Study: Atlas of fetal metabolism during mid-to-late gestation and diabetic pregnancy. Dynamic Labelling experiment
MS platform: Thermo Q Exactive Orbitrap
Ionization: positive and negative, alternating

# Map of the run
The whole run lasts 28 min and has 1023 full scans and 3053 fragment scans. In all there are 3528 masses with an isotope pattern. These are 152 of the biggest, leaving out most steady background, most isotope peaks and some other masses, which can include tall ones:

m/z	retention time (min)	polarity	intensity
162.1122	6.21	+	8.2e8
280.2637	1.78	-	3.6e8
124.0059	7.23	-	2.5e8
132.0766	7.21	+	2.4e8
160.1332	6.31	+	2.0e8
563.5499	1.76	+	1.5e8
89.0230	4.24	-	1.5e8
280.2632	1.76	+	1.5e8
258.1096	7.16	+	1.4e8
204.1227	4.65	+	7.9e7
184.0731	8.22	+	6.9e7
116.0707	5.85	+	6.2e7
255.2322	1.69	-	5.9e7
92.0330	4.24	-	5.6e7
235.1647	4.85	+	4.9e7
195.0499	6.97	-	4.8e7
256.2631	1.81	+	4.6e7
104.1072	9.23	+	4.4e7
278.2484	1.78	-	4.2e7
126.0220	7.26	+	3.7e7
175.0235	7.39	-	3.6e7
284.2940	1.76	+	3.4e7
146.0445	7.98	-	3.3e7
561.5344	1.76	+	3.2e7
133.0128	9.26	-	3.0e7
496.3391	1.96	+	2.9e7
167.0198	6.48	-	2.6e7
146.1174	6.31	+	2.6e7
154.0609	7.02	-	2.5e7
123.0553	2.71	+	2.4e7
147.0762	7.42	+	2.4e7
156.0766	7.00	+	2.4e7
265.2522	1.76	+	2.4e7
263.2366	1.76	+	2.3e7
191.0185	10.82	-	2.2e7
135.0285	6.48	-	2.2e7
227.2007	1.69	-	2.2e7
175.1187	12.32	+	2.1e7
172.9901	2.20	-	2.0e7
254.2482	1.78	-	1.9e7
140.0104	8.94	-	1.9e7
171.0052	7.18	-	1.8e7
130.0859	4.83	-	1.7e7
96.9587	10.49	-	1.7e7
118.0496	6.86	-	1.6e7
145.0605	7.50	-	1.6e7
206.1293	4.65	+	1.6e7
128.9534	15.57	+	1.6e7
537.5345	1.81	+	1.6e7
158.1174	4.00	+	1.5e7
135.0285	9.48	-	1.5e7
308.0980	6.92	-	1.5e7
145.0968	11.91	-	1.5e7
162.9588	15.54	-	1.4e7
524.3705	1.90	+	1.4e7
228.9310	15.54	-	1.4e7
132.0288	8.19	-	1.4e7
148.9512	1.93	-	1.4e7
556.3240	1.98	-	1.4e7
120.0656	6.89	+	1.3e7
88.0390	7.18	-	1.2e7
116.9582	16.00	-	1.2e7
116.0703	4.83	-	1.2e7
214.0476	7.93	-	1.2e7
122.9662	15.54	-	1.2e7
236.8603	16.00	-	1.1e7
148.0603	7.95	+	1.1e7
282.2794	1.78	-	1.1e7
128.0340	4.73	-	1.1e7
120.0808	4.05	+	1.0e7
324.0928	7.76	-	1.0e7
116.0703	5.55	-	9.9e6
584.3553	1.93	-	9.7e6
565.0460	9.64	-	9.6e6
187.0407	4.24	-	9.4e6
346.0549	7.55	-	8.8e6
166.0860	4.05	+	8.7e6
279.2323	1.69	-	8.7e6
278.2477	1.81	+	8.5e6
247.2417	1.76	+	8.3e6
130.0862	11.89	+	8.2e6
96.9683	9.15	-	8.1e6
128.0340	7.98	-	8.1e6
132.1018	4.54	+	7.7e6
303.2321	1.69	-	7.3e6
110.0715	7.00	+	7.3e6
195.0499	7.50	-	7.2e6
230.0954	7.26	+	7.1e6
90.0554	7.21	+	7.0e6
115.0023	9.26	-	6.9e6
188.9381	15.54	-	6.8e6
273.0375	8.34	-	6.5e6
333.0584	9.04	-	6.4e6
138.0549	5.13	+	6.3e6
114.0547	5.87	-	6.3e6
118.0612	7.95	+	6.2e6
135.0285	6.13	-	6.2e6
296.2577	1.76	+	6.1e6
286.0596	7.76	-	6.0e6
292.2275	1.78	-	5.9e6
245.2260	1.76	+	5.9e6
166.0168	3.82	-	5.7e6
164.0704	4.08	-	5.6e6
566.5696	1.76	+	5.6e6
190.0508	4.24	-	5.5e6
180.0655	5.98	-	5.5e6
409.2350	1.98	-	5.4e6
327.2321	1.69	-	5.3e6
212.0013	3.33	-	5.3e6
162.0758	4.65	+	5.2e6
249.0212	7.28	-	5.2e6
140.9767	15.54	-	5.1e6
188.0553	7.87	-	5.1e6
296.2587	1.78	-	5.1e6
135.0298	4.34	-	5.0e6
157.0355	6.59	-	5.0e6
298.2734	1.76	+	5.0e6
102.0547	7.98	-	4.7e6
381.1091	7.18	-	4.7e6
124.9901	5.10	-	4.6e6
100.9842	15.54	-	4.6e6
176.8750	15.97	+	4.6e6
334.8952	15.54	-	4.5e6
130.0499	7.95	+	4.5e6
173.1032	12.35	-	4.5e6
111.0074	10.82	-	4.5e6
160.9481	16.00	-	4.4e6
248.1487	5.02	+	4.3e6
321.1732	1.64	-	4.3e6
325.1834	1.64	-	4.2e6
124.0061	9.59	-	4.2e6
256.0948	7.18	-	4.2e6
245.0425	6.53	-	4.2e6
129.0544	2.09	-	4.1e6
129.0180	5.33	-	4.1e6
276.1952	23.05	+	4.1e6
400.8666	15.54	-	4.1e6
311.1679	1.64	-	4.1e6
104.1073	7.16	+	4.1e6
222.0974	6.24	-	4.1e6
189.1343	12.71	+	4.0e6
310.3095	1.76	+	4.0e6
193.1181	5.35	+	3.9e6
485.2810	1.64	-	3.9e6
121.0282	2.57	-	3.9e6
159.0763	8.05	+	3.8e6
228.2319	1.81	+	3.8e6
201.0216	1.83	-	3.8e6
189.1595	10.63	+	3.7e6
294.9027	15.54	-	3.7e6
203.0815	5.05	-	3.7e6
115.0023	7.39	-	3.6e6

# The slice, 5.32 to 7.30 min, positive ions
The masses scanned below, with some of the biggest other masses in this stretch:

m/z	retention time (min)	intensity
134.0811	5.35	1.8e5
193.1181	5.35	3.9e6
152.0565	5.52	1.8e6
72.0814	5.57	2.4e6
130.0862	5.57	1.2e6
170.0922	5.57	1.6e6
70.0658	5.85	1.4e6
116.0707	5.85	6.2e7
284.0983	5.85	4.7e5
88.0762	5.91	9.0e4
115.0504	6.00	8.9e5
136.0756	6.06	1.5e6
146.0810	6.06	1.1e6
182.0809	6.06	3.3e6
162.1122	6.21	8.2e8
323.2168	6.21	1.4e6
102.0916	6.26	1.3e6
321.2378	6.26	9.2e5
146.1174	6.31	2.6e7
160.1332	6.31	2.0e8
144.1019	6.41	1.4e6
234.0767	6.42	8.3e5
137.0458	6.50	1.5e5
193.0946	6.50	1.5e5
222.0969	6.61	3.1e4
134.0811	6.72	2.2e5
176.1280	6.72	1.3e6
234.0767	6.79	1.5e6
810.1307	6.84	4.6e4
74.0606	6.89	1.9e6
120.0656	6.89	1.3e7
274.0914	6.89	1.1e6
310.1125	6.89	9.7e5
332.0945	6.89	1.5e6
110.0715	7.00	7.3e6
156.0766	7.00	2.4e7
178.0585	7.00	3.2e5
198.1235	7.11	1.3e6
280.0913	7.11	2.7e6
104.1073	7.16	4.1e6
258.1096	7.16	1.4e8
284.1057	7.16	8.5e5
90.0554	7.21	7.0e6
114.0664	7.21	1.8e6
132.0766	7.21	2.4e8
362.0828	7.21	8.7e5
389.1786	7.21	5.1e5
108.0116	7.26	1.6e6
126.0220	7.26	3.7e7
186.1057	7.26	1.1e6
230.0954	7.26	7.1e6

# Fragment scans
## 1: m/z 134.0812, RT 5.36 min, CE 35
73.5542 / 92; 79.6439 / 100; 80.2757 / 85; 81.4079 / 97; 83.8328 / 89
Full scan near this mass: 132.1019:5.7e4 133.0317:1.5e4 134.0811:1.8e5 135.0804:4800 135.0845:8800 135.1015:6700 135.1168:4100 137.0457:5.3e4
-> The ion is C5H12NO3+. Possibly formed in the source. Some main peaks are unassigned, so the spectrum may be mixed.

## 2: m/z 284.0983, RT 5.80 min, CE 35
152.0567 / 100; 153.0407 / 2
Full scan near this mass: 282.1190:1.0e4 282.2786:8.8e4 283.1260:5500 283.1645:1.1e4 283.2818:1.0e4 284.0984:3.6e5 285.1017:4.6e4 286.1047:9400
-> [M+H]+ of C10H13N5O5; a weak lead is Guanosine, Nc1nc2c(ncn2C2OC(CO)C(O)C2O)c(=O)[nH]1 or something close to it. Estimated probability 0.57. Class: Purine nucleosides.
Chance of each structure for C10H13N5O5 [M+H]+: Guanosine, Nc1nc2c(ncn2C2OC(CO)C(O)C2O)c(=O)[nH]1, p=0.21; none of these, p=0.79
Peak assignments: 152.0567 = C5H6N5O+

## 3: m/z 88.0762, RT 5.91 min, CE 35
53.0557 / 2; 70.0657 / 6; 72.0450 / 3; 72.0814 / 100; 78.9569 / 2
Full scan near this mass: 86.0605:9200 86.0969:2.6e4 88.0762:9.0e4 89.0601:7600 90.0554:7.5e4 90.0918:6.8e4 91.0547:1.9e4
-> By mass alone: 72.0814 C4H10N+, 70.0657 C4H8N+. Formula: undetermined. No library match.

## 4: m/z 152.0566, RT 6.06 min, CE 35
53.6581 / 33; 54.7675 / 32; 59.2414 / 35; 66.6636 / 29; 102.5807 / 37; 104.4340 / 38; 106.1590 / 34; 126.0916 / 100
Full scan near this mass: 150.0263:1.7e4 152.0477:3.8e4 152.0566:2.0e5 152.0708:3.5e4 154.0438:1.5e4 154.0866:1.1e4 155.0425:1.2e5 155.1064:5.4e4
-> The ion is C5H6N5O+. A better scan would help confirm this. Some main peaks are unassigned, so the spectrum may be mixed.

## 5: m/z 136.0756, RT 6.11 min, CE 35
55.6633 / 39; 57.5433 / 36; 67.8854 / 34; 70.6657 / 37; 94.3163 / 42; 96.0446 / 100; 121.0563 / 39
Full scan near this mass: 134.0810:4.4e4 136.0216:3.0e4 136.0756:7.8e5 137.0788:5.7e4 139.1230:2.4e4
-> The ion is C8H10NO+. Some main peaks are unassigned, so the spectrum may be mixed.

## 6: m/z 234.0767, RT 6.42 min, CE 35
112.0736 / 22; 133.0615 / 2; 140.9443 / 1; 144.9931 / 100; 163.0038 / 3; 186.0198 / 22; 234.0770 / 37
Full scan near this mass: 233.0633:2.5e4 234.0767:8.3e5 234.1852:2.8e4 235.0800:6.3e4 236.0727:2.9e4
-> [M+Na]+ of C7H17NO4S; best candidate, uncertain: C[N+](C)(CCO)CCCS(=O)(=O)[O-]. Estimated probability 0.53. Class: Organic sulfonic acids and derivatives.
Chance of each structure for C7H17NO4S [M+Na]+: C[N+](C)(CCO)CCCS(=O)(=O)[O-], p=0.53; none of these, p=0.47
Peak assignments: 234.0770 = C7H17NNaO4S+ (precursor); 144.9931 = C3H6NaO3S+; 112.0736 = C4H11NNaO+

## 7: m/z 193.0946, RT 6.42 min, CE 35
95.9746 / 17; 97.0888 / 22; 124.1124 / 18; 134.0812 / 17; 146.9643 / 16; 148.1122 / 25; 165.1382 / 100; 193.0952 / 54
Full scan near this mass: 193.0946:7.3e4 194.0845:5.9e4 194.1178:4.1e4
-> The ion is C8H14N2NaO2+. Another ion of the same compound would help confirm this.

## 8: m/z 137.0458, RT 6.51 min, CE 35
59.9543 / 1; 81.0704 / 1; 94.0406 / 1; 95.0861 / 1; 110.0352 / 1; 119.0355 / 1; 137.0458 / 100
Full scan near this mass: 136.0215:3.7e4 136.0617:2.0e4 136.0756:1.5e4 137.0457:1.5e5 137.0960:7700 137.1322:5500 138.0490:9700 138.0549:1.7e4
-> Ion C5H5N4O+, likely [M+H]+ of C5H4N4O; structure open. Estimated probability 0.99. Class: Imidazopyrimidines.
Chance of each structure for C5H4N4O [M+H]+: Hypoxanthine, Oc1ncnc2nc[nH]c12, p=0.34; Allopurinol, Oc1ncnc2n[nH]cc12, p=0.07; none of these, p=0.59
Peak assignments: 137.0458 = C5H5N4O+ (precursor); 119.0355 = C5H3N4+; 110.0352 = C4H4N3O+; 94.0406 = C4H4N3+

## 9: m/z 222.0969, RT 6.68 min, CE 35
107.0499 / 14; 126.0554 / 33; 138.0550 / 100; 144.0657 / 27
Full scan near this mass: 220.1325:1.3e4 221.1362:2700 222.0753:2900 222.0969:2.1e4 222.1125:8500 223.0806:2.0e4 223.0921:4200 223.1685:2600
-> [M+H]+ of C8H15NO6; a weak lead is N-acetylglucosamine, CC(=O)NC1C(O)OC(CO)C(O)C1O or something close to it. Estimated probability 0.63. Class: Organooxygen compounds.
Peak assignments: 144.0657 = C6H10NO3+; 138.0550 = C7H8NO2+; 126.0554 = C6H8NO2+; 107.0499 = C7H7O+

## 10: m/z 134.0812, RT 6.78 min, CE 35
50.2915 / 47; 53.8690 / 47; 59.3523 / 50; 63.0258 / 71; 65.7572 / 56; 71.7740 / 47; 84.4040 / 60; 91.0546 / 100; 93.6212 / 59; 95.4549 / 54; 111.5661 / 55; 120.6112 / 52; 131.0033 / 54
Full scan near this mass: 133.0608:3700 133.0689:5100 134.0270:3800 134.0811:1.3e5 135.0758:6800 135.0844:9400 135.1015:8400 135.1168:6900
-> Tentative composition C5H12NO3+. Some main peaks are unassigned, so the spectrum may be mixed.

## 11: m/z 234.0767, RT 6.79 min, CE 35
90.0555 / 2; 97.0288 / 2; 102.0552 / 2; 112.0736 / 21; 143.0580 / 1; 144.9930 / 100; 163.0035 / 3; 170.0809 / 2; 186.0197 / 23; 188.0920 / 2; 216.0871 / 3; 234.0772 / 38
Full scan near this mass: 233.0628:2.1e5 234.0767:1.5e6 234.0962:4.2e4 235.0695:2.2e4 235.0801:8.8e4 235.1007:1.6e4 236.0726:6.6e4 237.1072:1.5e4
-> [M+Na]+ of C7H17NO4S; best candidate, uncertain: C[N+](C)(CCO)CCCS(=O)(=O)[O-]. Estimated probability 0.52. Class: Organic sulfonic acids and derivatives.
Chance of each structure for C7H17NO4S [M+Na]+: C[N+](C)(CCO)CCCS(=O)(=O)[O-], p=0.52; none of these, p=0.48
Peak assignments: 234.0772 = C7H17NNaO4S+ (precursor); 144.9930 = C3H6NaO3S+; 112.0736 = C4H11NNaO+

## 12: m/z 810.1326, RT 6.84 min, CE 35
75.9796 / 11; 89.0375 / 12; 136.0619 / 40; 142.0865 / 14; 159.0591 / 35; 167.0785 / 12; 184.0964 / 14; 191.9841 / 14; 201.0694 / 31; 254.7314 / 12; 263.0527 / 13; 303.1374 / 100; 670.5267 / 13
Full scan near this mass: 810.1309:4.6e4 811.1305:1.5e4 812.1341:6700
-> [M+H]+ of C23H38N7O17P3S, probably Acetyl-CoA, CC(=O)SCCNC(=O)CCNC(=O)C(O)C(C)(C)COP(=O)(O)OP(=O)(O)OCC1OC(n2cnc3c(N)ncnc32)C(O)C1OP(=O)(O)O. Estimated probability 0.79. Class: Fatty Acyls.
Chance of each structure for C23H38N7O17P3S [M+H]+: Acetyl-CoA, CC(=O)SCCNC(=O)CCNC(=O)C(O)C(C)(C)COP(=O)(O)OP(=O)(O)OCC1OC(n2cnc3c(N)ncnc32)C(O)C1OP(=O)(O)O, p=0.79; none of these, p=0.21
Peak assignments: 159.0591 = C6H11N2OS+; 142.0865 = C7H12NO2+; 136.0619 = C5H6N5+ protonated adenine

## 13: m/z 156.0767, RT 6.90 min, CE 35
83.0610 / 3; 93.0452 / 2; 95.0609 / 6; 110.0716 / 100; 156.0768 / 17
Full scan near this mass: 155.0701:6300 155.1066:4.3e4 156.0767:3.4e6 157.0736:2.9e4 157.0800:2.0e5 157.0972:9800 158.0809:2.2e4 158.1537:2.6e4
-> Best structure, with high confidence: histidine, NC(Cc1c[nH]cn1)C(=O)O (C6H9N3O2, [M+H]+). Estimated probability 0.91. Class: Carboxylic acids and derivatives.
Chance of each structure for C6H9N3O2 [M+H]+: histidine, NC(Cc1c[nH]cn1)C(=O)O, p=0.91; none of these, p=0.09
Peak assignments: 156.0768 = C6H10N3O2+ (precursor); 110.0716 = C5H8N3+ histidine immonium; 95.0609 = C5H7N2+

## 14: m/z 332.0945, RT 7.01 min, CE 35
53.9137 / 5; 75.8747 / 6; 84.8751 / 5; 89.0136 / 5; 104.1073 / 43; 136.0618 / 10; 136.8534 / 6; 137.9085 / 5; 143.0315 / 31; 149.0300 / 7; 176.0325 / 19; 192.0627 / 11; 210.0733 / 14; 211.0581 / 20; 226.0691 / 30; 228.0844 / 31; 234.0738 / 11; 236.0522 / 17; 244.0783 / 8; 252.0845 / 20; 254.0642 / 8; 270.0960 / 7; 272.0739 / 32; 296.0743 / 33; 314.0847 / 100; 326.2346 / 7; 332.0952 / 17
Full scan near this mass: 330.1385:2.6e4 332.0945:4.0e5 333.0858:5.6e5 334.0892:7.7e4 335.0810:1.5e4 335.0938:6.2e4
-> [M+Na]+ of C11H19NO9; a weak lead is CC(=O)NC1CC(O)(C(=O)O)OC(C(O)C(O)CO)C1O or something close to it. Estimated probability 0.51. Class: Organooxygen compounds.
Peak assignments: 332.0952 = C11H19NNaO9+ (precursor); 314.0847 = C11H17NNaO8+; 272.0739 = C9H15NNaO7+; 270.0960 = C10H17NNaO6+; 254.0642 = C9H13NNaO6+; 252.0845 = C10H15NNaO5+; 244.0783 = C8H15NNaO6+; 228.0844 = C8H15NNaO5+; 226.0691 = C8H13NNaO5+; 211.0581 = C8H12NaO5+; 210.0733 = C8H13NNaO4+; 192.0627 = C8H11NNaO3+; 143.0315 = C4H8NaO4+; 104.1073 = C5H14NO+

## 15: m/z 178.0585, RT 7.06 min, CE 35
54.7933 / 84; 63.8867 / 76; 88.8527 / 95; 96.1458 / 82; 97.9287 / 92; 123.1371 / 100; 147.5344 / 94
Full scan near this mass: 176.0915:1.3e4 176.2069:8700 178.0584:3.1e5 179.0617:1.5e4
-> Appears at about the same time as scan 13, and the two masses fit one molecule, C6H9N3O2, as [M+H]+ there and [M+Na]+ here. The ion is then C6H9N3NaO2+.

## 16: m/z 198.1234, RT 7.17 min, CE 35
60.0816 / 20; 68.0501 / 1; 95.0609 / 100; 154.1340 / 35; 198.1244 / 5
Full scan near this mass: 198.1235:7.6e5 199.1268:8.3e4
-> [M+H]+ of C9H15N3O2; best candidate, uncertain: Hercynine, C[N+](C)(C)C(Cc1cnc[nH]1)C(=O)[O-]. Estimated probability 0.60. Class: Carboxylic acids and derivatives.
Chance of each structure for C9H15N3O2 [M+H]+: Hercynine, C[N+](C)(C)C(Cc1cnc[nH]1)C(=O)[O-], p=0.60; none of these, p=0.40
Peak assignments: 198.1244 = C9H16N3O2+ (precursor); 154.1340 = C8H16N3+; 95.0609 = C5H7N2+; 60.0816 = C3H10N+

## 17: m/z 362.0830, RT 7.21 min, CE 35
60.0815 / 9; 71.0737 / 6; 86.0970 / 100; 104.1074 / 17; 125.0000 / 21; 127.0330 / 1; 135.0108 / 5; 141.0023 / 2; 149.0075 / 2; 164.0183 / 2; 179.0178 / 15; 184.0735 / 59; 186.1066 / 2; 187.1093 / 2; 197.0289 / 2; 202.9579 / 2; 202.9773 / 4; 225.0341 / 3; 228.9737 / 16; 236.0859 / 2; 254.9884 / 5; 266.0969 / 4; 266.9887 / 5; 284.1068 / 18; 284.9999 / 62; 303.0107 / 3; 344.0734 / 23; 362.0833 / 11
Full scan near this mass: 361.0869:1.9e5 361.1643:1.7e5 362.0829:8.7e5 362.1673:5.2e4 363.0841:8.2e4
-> Mass differences fit H2O to 344.0734. By mass alone: 104.1074 C5H14NO+, 86.0970 C5H12N+, 60.0815 C3H10N+. Possible markers: 104.1074 (choline). Formula: undetermined. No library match.

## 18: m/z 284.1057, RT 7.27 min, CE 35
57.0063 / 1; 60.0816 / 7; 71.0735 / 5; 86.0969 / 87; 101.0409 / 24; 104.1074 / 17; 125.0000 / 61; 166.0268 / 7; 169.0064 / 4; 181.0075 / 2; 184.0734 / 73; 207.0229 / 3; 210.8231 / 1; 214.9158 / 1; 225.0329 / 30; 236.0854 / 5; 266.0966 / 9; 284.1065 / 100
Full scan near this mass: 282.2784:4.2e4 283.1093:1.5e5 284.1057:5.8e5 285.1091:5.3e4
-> Mass differences fit H2O to 266.0966, C3H9N to 225.0329. By mass alone: 104.1074 C5H14NO+, 86.0969 C5H12N+, 60.0816 C3H10N+. Possible markers: 104.1074 (choline). Formula: undetermined. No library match.

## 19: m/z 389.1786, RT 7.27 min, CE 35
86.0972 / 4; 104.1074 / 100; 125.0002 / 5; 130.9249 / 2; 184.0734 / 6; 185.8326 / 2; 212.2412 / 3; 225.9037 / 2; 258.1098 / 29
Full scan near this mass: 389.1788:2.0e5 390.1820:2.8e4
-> By mass alone: 104.1074 C5H14NO+. Possible markers: 104.1074 (choline). Formula candidates: C17H26N4NaO5+, score 0.10. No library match.

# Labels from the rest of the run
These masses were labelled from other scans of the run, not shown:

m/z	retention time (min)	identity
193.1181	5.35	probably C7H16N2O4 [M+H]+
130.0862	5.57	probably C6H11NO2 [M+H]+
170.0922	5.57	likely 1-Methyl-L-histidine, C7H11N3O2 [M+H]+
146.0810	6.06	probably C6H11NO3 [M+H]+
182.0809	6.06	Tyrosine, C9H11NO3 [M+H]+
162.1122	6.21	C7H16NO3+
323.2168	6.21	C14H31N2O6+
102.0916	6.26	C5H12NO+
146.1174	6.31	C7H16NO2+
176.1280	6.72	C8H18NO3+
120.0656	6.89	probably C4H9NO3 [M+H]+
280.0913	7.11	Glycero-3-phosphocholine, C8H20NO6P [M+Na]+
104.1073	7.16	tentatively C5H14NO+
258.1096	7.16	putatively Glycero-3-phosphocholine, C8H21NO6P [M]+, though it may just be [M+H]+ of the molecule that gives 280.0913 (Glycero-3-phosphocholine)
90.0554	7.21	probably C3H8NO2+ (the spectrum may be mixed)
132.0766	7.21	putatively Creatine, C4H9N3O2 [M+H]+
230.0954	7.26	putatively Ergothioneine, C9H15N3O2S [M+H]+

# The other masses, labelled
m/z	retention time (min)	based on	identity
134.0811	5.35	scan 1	probably C5H12NO3+ (the spectrum may be mixed)
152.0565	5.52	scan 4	probably C5H6N5O+ (the spectrum may be mixed)
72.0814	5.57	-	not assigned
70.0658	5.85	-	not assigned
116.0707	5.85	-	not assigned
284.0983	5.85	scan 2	tentatively Guanosine or an isomer, C10H13N5O5 [M+H]+
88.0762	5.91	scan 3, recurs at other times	not assigned (perhaps background, or a peak's tail)
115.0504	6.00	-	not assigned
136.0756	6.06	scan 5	probably C8H10NO+ (the spectrum may be mixed)
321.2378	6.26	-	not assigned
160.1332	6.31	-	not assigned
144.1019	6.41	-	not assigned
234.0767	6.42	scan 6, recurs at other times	tentatively C[N+](C)(CCO)CCCS(=O)(=O)[O-], C7H17NO4S [M+Na]+, usually a lab contaminant (perhaps background, or a peak's tail)
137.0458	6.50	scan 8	probably C5H4N4O [M+H]+
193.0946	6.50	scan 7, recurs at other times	probably C8H14N2NaO2+ (perhaps background, or a peak's tail)
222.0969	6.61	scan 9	tentatively N-acetylglucosamine or an isomer, C8H15NO6 [M+H]+
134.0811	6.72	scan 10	tentatively C5H12NO3+ (the spectrum may be mixed)
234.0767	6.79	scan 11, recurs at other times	tentatively C[N+](C)(CCO)CCCS(=O)(=O)[O-], C7H17NO4S [M+Na]+, usually a lab contaminant (perhaps background, or a peak's tail)
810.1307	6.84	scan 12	likely Acetyl-CoA, C23H38N7O17P3S [M+H]+
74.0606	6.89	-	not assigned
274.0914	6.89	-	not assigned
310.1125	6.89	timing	probably [M+H]+ of the molecule that gives 332.0945 (tentatively CC(=O)NC1CC(O)(C(=O)O)OC(C(O)C(O)CO)C1O or an isomer)
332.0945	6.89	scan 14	tentatively CC(=O)NC1CC(O)(C(=O)O)OC(C(O)C(O)CO)C1O or an isomer, C11H19NO9 [M+Na]+
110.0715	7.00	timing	probably an in-source fragment of the molecule that gives 156.0766 (histidine)
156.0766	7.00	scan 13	histidine, C6H9N3O2 [M+H]+
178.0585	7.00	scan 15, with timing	probably [M+Na]+ of the molecule that gives 156.0766 (histidine)
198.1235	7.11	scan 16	tentatively Hercynine, C9H15N3O2 [M+H]+
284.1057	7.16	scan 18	not assigned
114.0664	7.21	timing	probably [M+H-H2O]+ of the molecule that gives 132.0766 (putatively Creatine)
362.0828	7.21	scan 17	not assigned
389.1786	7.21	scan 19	not assigned
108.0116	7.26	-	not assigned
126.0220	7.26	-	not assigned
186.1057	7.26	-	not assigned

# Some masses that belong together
- At 6.89 min, 2 masses probably come from one molecule, tentatively CC(=O)NC1CC(O)(C(=O)O)OC(C(O)C(O)CO)C1O or an isomer (C11H19NO9): 332.0945 [M+Na]+ and 310.1125 [M+H]+.
- At 7.00 min, 3 masses probably come from one molecule, histidine (C6H9N3O2): 156.0766 [M+H]+, 178.0585 [M+Na]+ and 110.0715 fragment.
- At 7.21 min, 2 masses probably come from one molecule, putatively Creatine (C4H9N3O2): 132.0766 [M+H]+ and 114.0664 [M+H-H2O]+.